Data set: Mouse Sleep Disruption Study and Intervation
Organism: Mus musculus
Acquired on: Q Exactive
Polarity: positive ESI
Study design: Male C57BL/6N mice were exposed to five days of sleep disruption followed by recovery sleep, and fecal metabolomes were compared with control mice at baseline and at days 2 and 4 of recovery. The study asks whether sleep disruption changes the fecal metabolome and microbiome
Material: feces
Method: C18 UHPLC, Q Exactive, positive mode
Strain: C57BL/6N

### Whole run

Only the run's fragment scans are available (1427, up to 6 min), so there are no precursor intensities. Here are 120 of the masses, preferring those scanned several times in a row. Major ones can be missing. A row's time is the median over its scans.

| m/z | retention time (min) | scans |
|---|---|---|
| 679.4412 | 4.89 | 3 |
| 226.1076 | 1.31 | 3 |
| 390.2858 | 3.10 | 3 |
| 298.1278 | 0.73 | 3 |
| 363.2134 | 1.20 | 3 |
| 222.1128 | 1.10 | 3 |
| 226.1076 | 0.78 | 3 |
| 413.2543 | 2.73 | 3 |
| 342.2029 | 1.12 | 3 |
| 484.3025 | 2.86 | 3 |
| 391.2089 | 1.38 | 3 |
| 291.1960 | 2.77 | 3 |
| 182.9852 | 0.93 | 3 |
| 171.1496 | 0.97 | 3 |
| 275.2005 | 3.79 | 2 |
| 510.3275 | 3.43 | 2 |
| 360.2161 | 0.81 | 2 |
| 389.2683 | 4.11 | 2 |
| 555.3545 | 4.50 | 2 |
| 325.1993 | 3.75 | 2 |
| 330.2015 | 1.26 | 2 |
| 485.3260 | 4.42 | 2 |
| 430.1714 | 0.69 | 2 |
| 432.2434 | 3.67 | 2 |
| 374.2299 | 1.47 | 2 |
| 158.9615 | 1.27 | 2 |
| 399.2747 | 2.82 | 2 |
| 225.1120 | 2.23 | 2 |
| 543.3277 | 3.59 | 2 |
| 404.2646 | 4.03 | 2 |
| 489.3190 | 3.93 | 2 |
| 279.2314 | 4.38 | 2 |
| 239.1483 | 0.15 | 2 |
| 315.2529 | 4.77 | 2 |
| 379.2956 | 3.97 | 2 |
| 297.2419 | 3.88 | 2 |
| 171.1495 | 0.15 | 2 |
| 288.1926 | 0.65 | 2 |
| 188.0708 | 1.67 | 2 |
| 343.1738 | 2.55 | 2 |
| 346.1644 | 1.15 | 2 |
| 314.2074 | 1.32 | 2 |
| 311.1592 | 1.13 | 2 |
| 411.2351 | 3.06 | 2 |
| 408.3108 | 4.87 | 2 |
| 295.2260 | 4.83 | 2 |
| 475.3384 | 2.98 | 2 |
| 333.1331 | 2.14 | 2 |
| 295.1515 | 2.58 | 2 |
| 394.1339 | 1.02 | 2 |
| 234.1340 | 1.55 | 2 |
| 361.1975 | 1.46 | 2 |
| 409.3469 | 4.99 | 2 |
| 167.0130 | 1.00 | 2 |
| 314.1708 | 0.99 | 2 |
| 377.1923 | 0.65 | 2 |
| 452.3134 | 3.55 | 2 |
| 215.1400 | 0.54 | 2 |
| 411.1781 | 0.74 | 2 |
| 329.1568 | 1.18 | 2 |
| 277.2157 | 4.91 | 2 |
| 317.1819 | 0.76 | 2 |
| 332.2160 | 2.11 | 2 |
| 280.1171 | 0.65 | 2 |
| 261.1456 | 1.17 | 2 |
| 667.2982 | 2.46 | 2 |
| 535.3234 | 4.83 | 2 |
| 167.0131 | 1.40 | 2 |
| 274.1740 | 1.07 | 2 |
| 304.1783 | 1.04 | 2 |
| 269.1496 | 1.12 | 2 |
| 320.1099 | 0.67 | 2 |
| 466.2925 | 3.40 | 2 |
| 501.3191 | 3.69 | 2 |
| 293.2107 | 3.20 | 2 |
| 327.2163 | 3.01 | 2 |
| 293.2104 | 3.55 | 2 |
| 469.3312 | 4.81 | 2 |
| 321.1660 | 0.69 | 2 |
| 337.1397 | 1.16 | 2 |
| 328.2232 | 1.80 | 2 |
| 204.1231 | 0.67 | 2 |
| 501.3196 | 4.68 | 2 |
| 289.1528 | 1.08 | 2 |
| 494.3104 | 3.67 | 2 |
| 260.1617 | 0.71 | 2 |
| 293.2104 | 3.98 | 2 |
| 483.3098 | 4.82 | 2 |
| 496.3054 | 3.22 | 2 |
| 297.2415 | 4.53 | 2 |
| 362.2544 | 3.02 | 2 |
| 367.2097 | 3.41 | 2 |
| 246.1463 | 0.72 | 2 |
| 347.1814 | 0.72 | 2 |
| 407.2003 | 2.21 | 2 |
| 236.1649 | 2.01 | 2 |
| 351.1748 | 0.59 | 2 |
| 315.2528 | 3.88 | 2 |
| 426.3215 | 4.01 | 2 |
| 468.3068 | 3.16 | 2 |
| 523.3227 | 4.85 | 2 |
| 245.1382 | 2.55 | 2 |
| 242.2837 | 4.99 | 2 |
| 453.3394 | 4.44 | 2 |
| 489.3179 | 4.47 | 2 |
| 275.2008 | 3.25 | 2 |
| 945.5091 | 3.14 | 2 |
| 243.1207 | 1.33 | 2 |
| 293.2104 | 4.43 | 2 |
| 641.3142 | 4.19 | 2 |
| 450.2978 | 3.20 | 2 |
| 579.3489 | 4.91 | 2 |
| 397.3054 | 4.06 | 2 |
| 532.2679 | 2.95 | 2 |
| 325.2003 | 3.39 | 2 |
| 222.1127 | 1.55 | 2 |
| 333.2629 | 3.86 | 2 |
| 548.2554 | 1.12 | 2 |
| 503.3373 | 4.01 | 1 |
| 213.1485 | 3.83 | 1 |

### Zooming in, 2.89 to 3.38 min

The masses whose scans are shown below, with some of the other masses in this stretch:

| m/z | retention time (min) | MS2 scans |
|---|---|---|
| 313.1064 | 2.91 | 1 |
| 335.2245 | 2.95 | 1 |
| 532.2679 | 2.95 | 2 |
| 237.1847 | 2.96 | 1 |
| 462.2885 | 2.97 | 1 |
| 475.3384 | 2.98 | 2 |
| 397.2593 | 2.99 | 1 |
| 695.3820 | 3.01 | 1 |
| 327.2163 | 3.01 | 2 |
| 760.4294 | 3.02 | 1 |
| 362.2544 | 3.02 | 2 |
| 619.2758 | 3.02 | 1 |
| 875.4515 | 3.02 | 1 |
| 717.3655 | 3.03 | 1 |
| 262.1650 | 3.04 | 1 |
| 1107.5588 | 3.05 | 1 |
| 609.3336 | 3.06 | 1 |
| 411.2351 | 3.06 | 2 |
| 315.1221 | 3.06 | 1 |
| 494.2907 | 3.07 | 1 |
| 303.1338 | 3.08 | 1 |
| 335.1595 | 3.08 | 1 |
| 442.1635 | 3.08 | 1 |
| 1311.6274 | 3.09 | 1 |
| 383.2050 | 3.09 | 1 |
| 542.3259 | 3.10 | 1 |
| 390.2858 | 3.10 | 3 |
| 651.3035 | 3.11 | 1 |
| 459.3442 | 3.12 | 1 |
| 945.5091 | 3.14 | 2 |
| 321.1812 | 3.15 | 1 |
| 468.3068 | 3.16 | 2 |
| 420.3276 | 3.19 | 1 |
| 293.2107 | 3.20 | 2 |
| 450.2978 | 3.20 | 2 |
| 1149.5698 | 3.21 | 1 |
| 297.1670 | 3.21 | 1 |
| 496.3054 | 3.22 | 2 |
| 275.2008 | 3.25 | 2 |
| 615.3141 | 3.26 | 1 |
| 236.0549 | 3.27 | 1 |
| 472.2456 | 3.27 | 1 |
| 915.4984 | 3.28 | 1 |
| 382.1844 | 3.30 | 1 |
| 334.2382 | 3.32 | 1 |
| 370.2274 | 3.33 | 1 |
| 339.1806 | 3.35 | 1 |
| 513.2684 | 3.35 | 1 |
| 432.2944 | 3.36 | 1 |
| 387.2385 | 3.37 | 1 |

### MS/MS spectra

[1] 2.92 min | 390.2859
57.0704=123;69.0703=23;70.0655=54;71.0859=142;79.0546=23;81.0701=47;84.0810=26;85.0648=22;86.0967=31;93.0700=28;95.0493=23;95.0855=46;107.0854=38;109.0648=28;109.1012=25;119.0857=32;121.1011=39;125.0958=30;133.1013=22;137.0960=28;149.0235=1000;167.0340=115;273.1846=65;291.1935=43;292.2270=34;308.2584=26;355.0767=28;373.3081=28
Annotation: Tentative composition C20H40NO6+. This scan alone may not settle the call.
Peak assignments:
  57.0704 C4H9+
  71.0859 C5H11+
  81.0701 C6H9+
  95.0855 C7H11+
  149.0235 C8H5O3+
  167.0340 C8H7O4+
  273.1846 C18H25O2+

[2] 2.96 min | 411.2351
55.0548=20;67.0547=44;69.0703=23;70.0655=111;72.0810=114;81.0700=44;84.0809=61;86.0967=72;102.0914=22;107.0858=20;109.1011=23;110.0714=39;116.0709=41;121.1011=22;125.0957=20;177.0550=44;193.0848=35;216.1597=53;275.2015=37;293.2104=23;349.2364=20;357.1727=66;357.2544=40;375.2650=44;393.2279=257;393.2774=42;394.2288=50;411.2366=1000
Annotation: Low-mass fragments fit 116.0709 C5H10NO2+, 110.0714 C5H8N3+, 109.1011 C8H13+, 107.0858 C8H11+, 102.0914 C5H12NO+, 86.0967 C5H12N+, 84.0809 C5H10N+, 81.0700 C6H9+, 72.0810 C4H10N+, 70.0655 C4H8N+, 69.0703 C5H9+, 67.0547 C5H7+, 55.0548 C4H7+. Formula: undetermined. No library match.

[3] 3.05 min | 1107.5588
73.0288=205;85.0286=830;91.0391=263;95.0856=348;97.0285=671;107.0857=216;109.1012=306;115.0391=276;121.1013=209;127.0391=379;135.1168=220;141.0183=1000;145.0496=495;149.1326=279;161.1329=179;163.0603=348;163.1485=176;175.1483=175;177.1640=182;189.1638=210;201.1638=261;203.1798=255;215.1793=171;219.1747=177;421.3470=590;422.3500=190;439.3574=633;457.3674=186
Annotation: Tentatively CC1(C)CC2C3=CCC4C5(C)CCC(OC6OC(C(=O)O)C(O)C(O)C6OC6OC(CO)C(O)C(O)C6OC6OC(CO)C(O)C(O)C6O)C(C)(CO)C5CCC4(C)C3(C)CCC2(C)C(OC2OCC(O)C(O)C2O)C1O or a related isomer (C53H86O24, [M+H]+).
Peak assignments:
  73.0288 C3H5O2+
  85.0286 C4H5O2+
  91.0391 C3H7O3+
  95.0856 C7H11+
  97.0285 C5H5O2+
  107.0857 C8H11+
  109.1012 C8H13+
  115.0391 C5H7O3+
  127.0391 C6H7O3+
  135.1168 C10H15+
  141.0183 C6H5O4+
  145.0496 C6H9O4+
  149.1326 C11H17+
  161.1329 C12H17+
  163.0603 C6H11O5+
  163.1485 C12H19+
  175.1483 C13H19+
  177.1640 C13H21+
  189.1638 C14H21+
  201.1638 C15H21+
  203.1798 C15H23+
  215.1793 C16H23+
  219.1747 C15H23O+
  421.3470 C30H45O+
  439.3574 C30H47O2+
  457.3674 C30H49O3+

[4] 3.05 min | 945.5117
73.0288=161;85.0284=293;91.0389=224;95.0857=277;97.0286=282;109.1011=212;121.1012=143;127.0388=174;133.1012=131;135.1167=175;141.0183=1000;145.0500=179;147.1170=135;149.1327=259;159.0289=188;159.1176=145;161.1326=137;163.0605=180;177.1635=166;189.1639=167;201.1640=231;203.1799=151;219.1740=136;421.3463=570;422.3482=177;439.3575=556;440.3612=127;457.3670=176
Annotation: Low-mass fragments fit 161.1326 C12H17+, 159.1176 C12H15+, 149.1327 C11H17+, 147.1170 C11H15+, 135.1167 C10H15+, 109.1011 C8H13+, 97.0286 C5H5O2+, 95.0857 C7H11+, 91.0389 C3H7O3+, 85.0284 C4H5O2+, 73.0288 C3H5O2+. Formula: undetermined. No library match.

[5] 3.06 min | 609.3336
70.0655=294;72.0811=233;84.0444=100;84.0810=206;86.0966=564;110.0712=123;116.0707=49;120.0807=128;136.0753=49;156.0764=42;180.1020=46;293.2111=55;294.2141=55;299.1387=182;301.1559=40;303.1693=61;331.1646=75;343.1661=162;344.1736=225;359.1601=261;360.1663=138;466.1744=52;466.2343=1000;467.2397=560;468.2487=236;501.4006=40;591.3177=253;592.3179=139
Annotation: Low-mass fragments fit 120.0807 C8H10N+, 110.0712 C5H8N3+, 86.0966 C5H12N+, 84.0810 C5H10N+, 84.0444 C4H6NO+, 72.0811 C4H10N+, 70.0655 C4H8N+. Formula: undetermined. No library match.

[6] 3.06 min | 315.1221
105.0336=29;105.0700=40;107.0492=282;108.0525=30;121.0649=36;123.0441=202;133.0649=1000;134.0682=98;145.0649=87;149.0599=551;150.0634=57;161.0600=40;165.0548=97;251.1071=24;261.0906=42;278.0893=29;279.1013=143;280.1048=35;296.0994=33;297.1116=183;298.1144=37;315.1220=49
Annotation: Ion C18H19O5+, likely [M+H]+ of C18H18O5; structure open.
Peak assignments:
  105.0700 C8H9+
  107.0492 C7H7O+
  123.0441 C7H7O2+
  133.0649 C9H9O+
  145.0649 C10H9O+
  149.0599 C9H9O2+
  161.0600 C10H9O2+
  165.0548 C9H9O3+
  261.0906 C18H13O2+ (3 H2O lost)
  279.1013 C18H15O3+ (2 H2O lost)
  297.1116 C18H17O4+ (H2O lost)
  315.1220 C18H19O5+ (precursor)
Ranked candidates for C18H18O5 [M+H]+:
  5-Hydroxyenterolactone, O=C1OCC(Cc2cccc(O)c2)C1Cc1cc(O)cc(O)c1 (0.26)
  4'-Hydroxyenterolactone, O=C1OCC(Cc2ccc(O)c(O)c2)C1Cc1cccc(O)c1 (0.10)
  4-Hydroxyenterolactone, O=C1OCC(Cc2cccc(O)c2)C1Cc1ccc(O)c(O)c1 (0.08)
  6'-Hydroxyenterolactone, O=C1OCC(Cc2cc(O)ccc2O)C1Cc1cccc(O)c1 (0.04)
  6-Hydroxyenterolactone, O=C1OCC(Cc2cccc(O)c2)C1Cc1cc(O)ccc1O (0.04)
  other (0.48)

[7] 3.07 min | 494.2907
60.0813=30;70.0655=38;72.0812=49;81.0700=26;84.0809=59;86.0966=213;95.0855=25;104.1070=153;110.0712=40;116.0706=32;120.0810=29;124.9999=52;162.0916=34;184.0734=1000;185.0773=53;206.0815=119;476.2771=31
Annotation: Ion C23H45NO8P+, likely [M+H]+ of C23H44NO8P; structure open.
Peak assignments:
  72.0812 C4H10N+
  84.0809 C5H10N+
  86.0966 C5H12N+
  104.1070 C5H14NO+
  124.9999 C2H6O4P+
  184.0734 C5H15NO4P+
  206.0815 C11H12NO3+

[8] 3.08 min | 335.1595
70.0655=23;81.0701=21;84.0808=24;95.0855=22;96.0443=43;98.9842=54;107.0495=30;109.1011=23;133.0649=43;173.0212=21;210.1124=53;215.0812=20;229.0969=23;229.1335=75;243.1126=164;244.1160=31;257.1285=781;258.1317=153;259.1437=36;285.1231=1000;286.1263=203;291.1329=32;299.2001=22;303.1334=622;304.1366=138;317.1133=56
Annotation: Tentative composition C17H23N2O5+.
Peak assignments:
  96.0443 C5H6NO+
  133.0649 C9H9O+
  210.1124 C11H16NO3+
  229.1335 C14H17N2O+
  243.1126 C14H15N2O2+ (C3H8O3 lost)
  257.1285 C15H17N2O2+ (C2H6O3 lost)
  285.1231 C16H17N2O3+
  303.1334 C16H19N2O4+ (CH4O lost)

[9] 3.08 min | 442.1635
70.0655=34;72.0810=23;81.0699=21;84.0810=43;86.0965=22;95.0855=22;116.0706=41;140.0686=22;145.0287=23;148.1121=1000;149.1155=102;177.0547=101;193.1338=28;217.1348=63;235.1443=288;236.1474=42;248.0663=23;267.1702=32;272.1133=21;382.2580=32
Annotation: Low-mass fragments fit 148.1121 C10H14N+. Tentative formulas, best first: C19H28N3O7S+, score 0.18. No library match.

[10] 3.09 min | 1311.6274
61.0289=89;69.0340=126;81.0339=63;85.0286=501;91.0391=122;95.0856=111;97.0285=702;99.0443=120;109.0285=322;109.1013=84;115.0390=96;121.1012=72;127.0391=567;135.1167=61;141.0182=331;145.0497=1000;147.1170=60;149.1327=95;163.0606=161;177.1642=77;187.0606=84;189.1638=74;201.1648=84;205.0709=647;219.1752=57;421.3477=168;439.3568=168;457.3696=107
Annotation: Ion formula C61H99O30+; adduct and structure open.
Peak assignments:
  61.0289 C2H5O2+
  69.0340 C4H5O+
  81.0339 C5H5O+
  85.0286 C4H5O2+
  91.0391 C3H7O3+
  95.0856 C7H11+
  97.0285 C5H5O2+
  99.0443 C5H7O2+
  109.0285 C6H5O2+
  109.1013 C8H13+
  115.0390 C5H7O3+
  127.0391 C6H7O3+
  135.1167 C10H15+
  141.0182 C6H5O4+
  145.0497 C6H9O4+
  147.1170 C11H15+
  149.1327 C11H17+
  163.0606 C6H11O5+
  177.1642 C13H21+
  187.0606 C8H11O5+
  189.1638 C14H21+
  201.1648 C15H21+
  205.0709 C8H13O6+
  219.1752 C15H23O+
  421.3477 C30H45O+
  439.3568 C30H47O2+
  457.3696 C30H49O3+

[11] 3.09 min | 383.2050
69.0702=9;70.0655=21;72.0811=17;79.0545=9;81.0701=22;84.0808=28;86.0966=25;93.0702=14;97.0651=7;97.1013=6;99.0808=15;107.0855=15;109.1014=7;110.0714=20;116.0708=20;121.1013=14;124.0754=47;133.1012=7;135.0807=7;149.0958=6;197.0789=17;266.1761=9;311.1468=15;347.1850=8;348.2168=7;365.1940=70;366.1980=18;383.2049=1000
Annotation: Losses from the precursor: H2O to 365.1940, 2 H2O to 347.1850. Low-mass fragments fit 135.0807 C9H11O+, 116.0708 C5H10NO2+, 110.0714 C5H8N3+, 109.1014 C8H13+, 107.0855 C8H11+, 99.0808 C6H11O+, 97.1013 C7H13+, 97.0651 C6H9O+, 93.0702 C7H9+, 86.0966 C5H12N+, 84.0808 C5H10N+, 81.0701 C6H9+, 79.0545 C6H7+, 72.0811 C4H10N+, 70.0655 C4H8N+, 69.0702 C5H9+. Tentative formulas, best first: C14H32N4O6P+, score 0.31. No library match.

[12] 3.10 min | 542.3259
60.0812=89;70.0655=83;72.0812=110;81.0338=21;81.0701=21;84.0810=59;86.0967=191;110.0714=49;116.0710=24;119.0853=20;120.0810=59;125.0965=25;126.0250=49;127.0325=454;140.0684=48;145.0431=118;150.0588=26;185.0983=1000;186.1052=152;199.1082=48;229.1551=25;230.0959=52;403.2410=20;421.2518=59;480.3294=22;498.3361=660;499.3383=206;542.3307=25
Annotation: Losses from the precursor: CO2 to 498.3361. Low-mass fragments fit 120.0810 C8H10N+, 86.0967 C5H12N+, 84.0810 C5H10N+, 72.0812 C4H10N+, 70.0655 C4H8N+, 60.0812 C3H10N+. Formula: undetermined. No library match.

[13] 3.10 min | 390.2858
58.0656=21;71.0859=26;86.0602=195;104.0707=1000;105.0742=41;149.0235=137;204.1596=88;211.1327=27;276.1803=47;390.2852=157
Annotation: Tentative formulas, best first: C20H40NO6+, score 0.75. Assuming C20H40NO6+: fragments: 276.1803 C13H26NO5+, 204.1596 C10H22NO3+, 149.0235 C8H5O3+. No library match.

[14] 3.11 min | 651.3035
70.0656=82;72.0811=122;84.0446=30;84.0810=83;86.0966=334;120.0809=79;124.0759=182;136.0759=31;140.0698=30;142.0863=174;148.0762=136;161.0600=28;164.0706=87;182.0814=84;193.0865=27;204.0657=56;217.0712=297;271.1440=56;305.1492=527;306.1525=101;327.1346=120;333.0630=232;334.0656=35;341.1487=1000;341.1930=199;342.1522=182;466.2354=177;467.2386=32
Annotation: Ion C34H43N4O9+, likely [M+H]+ of C34H42N4O9; structure open. This scan alone may not settle the call.
Peak assignments:
  70.0656 C4H8N+
  72.0811 C4H10N+
  84.0810 C5H10N+
  86.0966 C5H12N+
  120.0809 C8H10N+
  124.0759 C7H10NO+
  142.0863 C7H12NO2+
  148.0762 C9H10NO+
  164.0706 C9H10NO2+
  182.0814 C9H12NO3+
  204.0657 C11H10NO3+
  271.1440 C16H19N2O2+
  305.1492 C16H21N2O4+
  327.1346 C18H19N2O4+
  333.0630 C17H9N4O4+
  341.1487 C19H21N2O4+
  341.1930 C13H29N2O8+

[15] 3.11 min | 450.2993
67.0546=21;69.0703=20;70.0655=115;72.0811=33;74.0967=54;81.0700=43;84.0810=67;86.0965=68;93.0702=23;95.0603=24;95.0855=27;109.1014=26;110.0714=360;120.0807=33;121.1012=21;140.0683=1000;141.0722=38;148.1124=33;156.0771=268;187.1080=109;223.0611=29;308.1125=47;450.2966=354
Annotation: Low-mass fragments fit 110.0714 C5H8N3+, 86.0965 C5H12N+, 84.0810 C5H10N+, 74.0967 C4H12N+, 70.0655 C4H8N+. Formula: undetermined. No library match.

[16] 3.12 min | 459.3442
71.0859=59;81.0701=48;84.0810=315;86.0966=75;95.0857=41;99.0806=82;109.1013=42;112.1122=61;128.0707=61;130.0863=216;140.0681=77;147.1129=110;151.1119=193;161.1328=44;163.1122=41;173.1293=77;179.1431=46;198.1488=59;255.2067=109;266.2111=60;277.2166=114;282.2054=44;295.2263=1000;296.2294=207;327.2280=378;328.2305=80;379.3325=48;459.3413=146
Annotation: Tentative composition C24H47N2O6+. This scan alone may not settle the call.
Peak assignments:
  71.0859 C5H11+
  81.0701 C6H9+
  84.0810 C5H10N+
  86.0966 C5H12N+
  95.0857 C7H11+
  99.0806 C6H11O+
  109.1013 C8H13+
  112.1122 C7H14N+
  128.0707 C6H10NO2+
  130.0863 C6H12NO2+
  147.1129 C6H15N2O2+
  151.1119 C10H15O+
  161.1328 C12H17+
  163.1122 C11H15O+
  173.1293 C8H17N2O2+
  179.1431 C12H19O+
  198.1488 C11H20NO2+
  255.2067 C14H27N2O2+
  266.2111 C16H28NO2+
  282.2054 C16H28NO3+
  295.2263 C18H31O3+
  327.2280 C17H31N2O4+
  379.3325 C23H43N2O2+ (CH4O4 lost)
  459.3413 C24H47N2O6+ (precursor)

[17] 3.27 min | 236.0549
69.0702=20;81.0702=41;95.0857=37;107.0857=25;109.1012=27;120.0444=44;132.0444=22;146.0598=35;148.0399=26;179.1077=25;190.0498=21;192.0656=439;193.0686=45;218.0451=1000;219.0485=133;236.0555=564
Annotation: Ion C11H10NO5+, likely [M+H]+ of C11H9NO5; structure open.
Peak assignments:
  120.0444 C7H6NO+
  192.0656 C10H10NO3+ (CO2 lost)
  218.0451 C11H8NO4+ (H2O lost)
  236.0555 C11H10NO5+ (precursor)

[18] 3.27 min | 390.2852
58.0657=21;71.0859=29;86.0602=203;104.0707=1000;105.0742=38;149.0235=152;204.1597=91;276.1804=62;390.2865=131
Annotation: Tentative composition C20H40NO6+. Another ion of the same compound would help confirm this.
Peak assignments:
  86.0602 C4H8NO+
  104.0707 C4H10NO2+
  149.0235 C8H5O3+
  204.1597 C10H22NO3+
  276.1804 C13H26NO5+
  390.2865 C20H40NO6+ (precursor)

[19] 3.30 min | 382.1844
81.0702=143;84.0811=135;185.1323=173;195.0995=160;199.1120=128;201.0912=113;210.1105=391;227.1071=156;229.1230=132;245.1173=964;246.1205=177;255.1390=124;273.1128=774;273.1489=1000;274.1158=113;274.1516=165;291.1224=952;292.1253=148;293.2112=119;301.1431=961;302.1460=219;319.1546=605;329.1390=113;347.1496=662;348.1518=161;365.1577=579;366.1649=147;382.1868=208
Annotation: Ion C19H28NO7+, likely [M+NH4]+ of C19H24O7; structure open.
Peak assignments:
  81.0702 C6H9+
  185.1323 C14H17+
  199.1120 C14H15O+
  201.0912 C13H13O2+
  229.1230 C15H17O2+
  245.1173 C15H17O3+
  255.1390 C17H19O2+
  273.1128 C16H17O4+
  273.1489 C17H21O3+
  291.1224 C16H19O5+ (C3H9NO2 lost)
  301.1431 C18H21O4+
  319.1546 C18H23O5+ (CH5NO2 lost)
  329.1390 C19H21O5+ (2 H2O + NH3 lost)
  347.1496 C19H23O6+ (H2O + NH3 lost)
  382.1868 C19H28NO7+ (precursor)

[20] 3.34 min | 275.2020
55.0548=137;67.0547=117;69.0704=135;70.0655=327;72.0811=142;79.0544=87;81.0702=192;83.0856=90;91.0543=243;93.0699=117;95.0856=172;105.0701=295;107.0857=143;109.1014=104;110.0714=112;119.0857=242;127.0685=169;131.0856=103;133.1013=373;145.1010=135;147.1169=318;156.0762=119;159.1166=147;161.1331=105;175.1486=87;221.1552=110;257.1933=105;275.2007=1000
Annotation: Low-mass fragments fit 161.1331 C12H17+, 159.1166 C12H15+, 147.1169 C11H15+, 145.1010 C11H13+, 131.0856 C10H11+, 119.0857 C9H11+, 109.1014 C8H13+, 107.0857 C8H11+, 105.0701 C8H9+, 95.0856 C7H11+, 93.0699 C7H9+, 91.0543 C7H7+, 83.0856 C6H11+, 81.0702 C6H9+, 79.0544 C6H7+, 72.0811 C4H10N+, 70.0655 C4H8N+, 69.0704 C5H9+, 67.0547 C5H7+, 55.0548 C4H7+. Formula: undetermined. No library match.

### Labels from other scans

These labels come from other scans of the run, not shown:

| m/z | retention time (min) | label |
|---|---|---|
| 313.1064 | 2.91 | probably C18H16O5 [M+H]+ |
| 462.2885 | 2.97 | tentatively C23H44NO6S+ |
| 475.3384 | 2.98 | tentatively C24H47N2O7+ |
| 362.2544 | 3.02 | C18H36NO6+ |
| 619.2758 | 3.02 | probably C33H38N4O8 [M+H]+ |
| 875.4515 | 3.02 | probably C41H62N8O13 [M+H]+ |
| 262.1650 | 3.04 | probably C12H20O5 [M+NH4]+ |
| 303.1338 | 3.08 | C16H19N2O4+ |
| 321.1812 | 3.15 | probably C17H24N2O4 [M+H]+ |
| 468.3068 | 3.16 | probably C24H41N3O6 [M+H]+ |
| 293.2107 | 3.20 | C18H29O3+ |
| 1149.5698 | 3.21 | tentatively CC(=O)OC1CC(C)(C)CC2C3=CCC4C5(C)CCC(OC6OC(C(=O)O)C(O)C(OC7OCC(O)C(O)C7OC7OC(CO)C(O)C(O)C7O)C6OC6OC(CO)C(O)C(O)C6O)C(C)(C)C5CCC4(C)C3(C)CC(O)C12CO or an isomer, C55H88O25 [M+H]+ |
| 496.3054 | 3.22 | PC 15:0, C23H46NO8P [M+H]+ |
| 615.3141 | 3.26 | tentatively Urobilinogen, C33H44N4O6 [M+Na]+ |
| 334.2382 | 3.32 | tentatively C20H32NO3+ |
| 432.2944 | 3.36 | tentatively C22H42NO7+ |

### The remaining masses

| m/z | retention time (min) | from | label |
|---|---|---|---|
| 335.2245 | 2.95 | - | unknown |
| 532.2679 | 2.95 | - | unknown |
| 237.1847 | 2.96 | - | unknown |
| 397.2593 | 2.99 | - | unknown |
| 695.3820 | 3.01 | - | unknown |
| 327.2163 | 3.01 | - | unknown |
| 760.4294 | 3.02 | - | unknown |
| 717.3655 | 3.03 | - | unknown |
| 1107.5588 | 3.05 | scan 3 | tentatively CC1(C)CC2C3=CCC4C5(C)CCC(OC6OC(C(=O)O)C(O)C(O)C6OC6OC(CO)C(O)C(O)C6OC6OC(CO)C(O)C(O)C6O)C(C)(CO)C5CCC4(C)C3(C)CCC2(C)C(OC2OCC(O)C(O)C2O)C1O or an isomer, C53H86O24 [M+H]+ |
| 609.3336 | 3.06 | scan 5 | unknown |
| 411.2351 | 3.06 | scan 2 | unknown |
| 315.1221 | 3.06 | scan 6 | probably C18H18O5 [M+H]+ |
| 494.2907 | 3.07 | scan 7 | probably C23H44NO8P [M+H]+ |
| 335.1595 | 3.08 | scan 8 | tentatively C17H23N2O5+ |
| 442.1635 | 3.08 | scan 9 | unknown |
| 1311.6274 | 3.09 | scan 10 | C61H99O30+ |
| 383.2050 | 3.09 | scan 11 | unknown |
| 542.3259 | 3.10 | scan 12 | unknown |
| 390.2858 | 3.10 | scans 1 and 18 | tentatively C20H40NO6+ |
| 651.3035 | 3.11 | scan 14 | probably C34H42N4O9 [M+H]+ |
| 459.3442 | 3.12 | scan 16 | tentatively C24H47N2O6+ |
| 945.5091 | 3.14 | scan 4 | unknown |
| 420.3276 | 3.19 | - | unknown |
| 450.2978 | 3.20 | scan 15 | unknown |
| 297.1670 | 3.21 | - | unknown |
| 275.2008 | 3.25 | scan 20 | unknown |
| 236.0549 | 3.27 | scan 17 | probably C11H9NO5 [M+H]+ |
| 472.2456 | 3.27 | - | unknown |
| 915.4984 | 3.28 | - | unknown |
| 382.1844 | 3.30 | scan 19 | probably C19H24O7 [M+NH4]+ |
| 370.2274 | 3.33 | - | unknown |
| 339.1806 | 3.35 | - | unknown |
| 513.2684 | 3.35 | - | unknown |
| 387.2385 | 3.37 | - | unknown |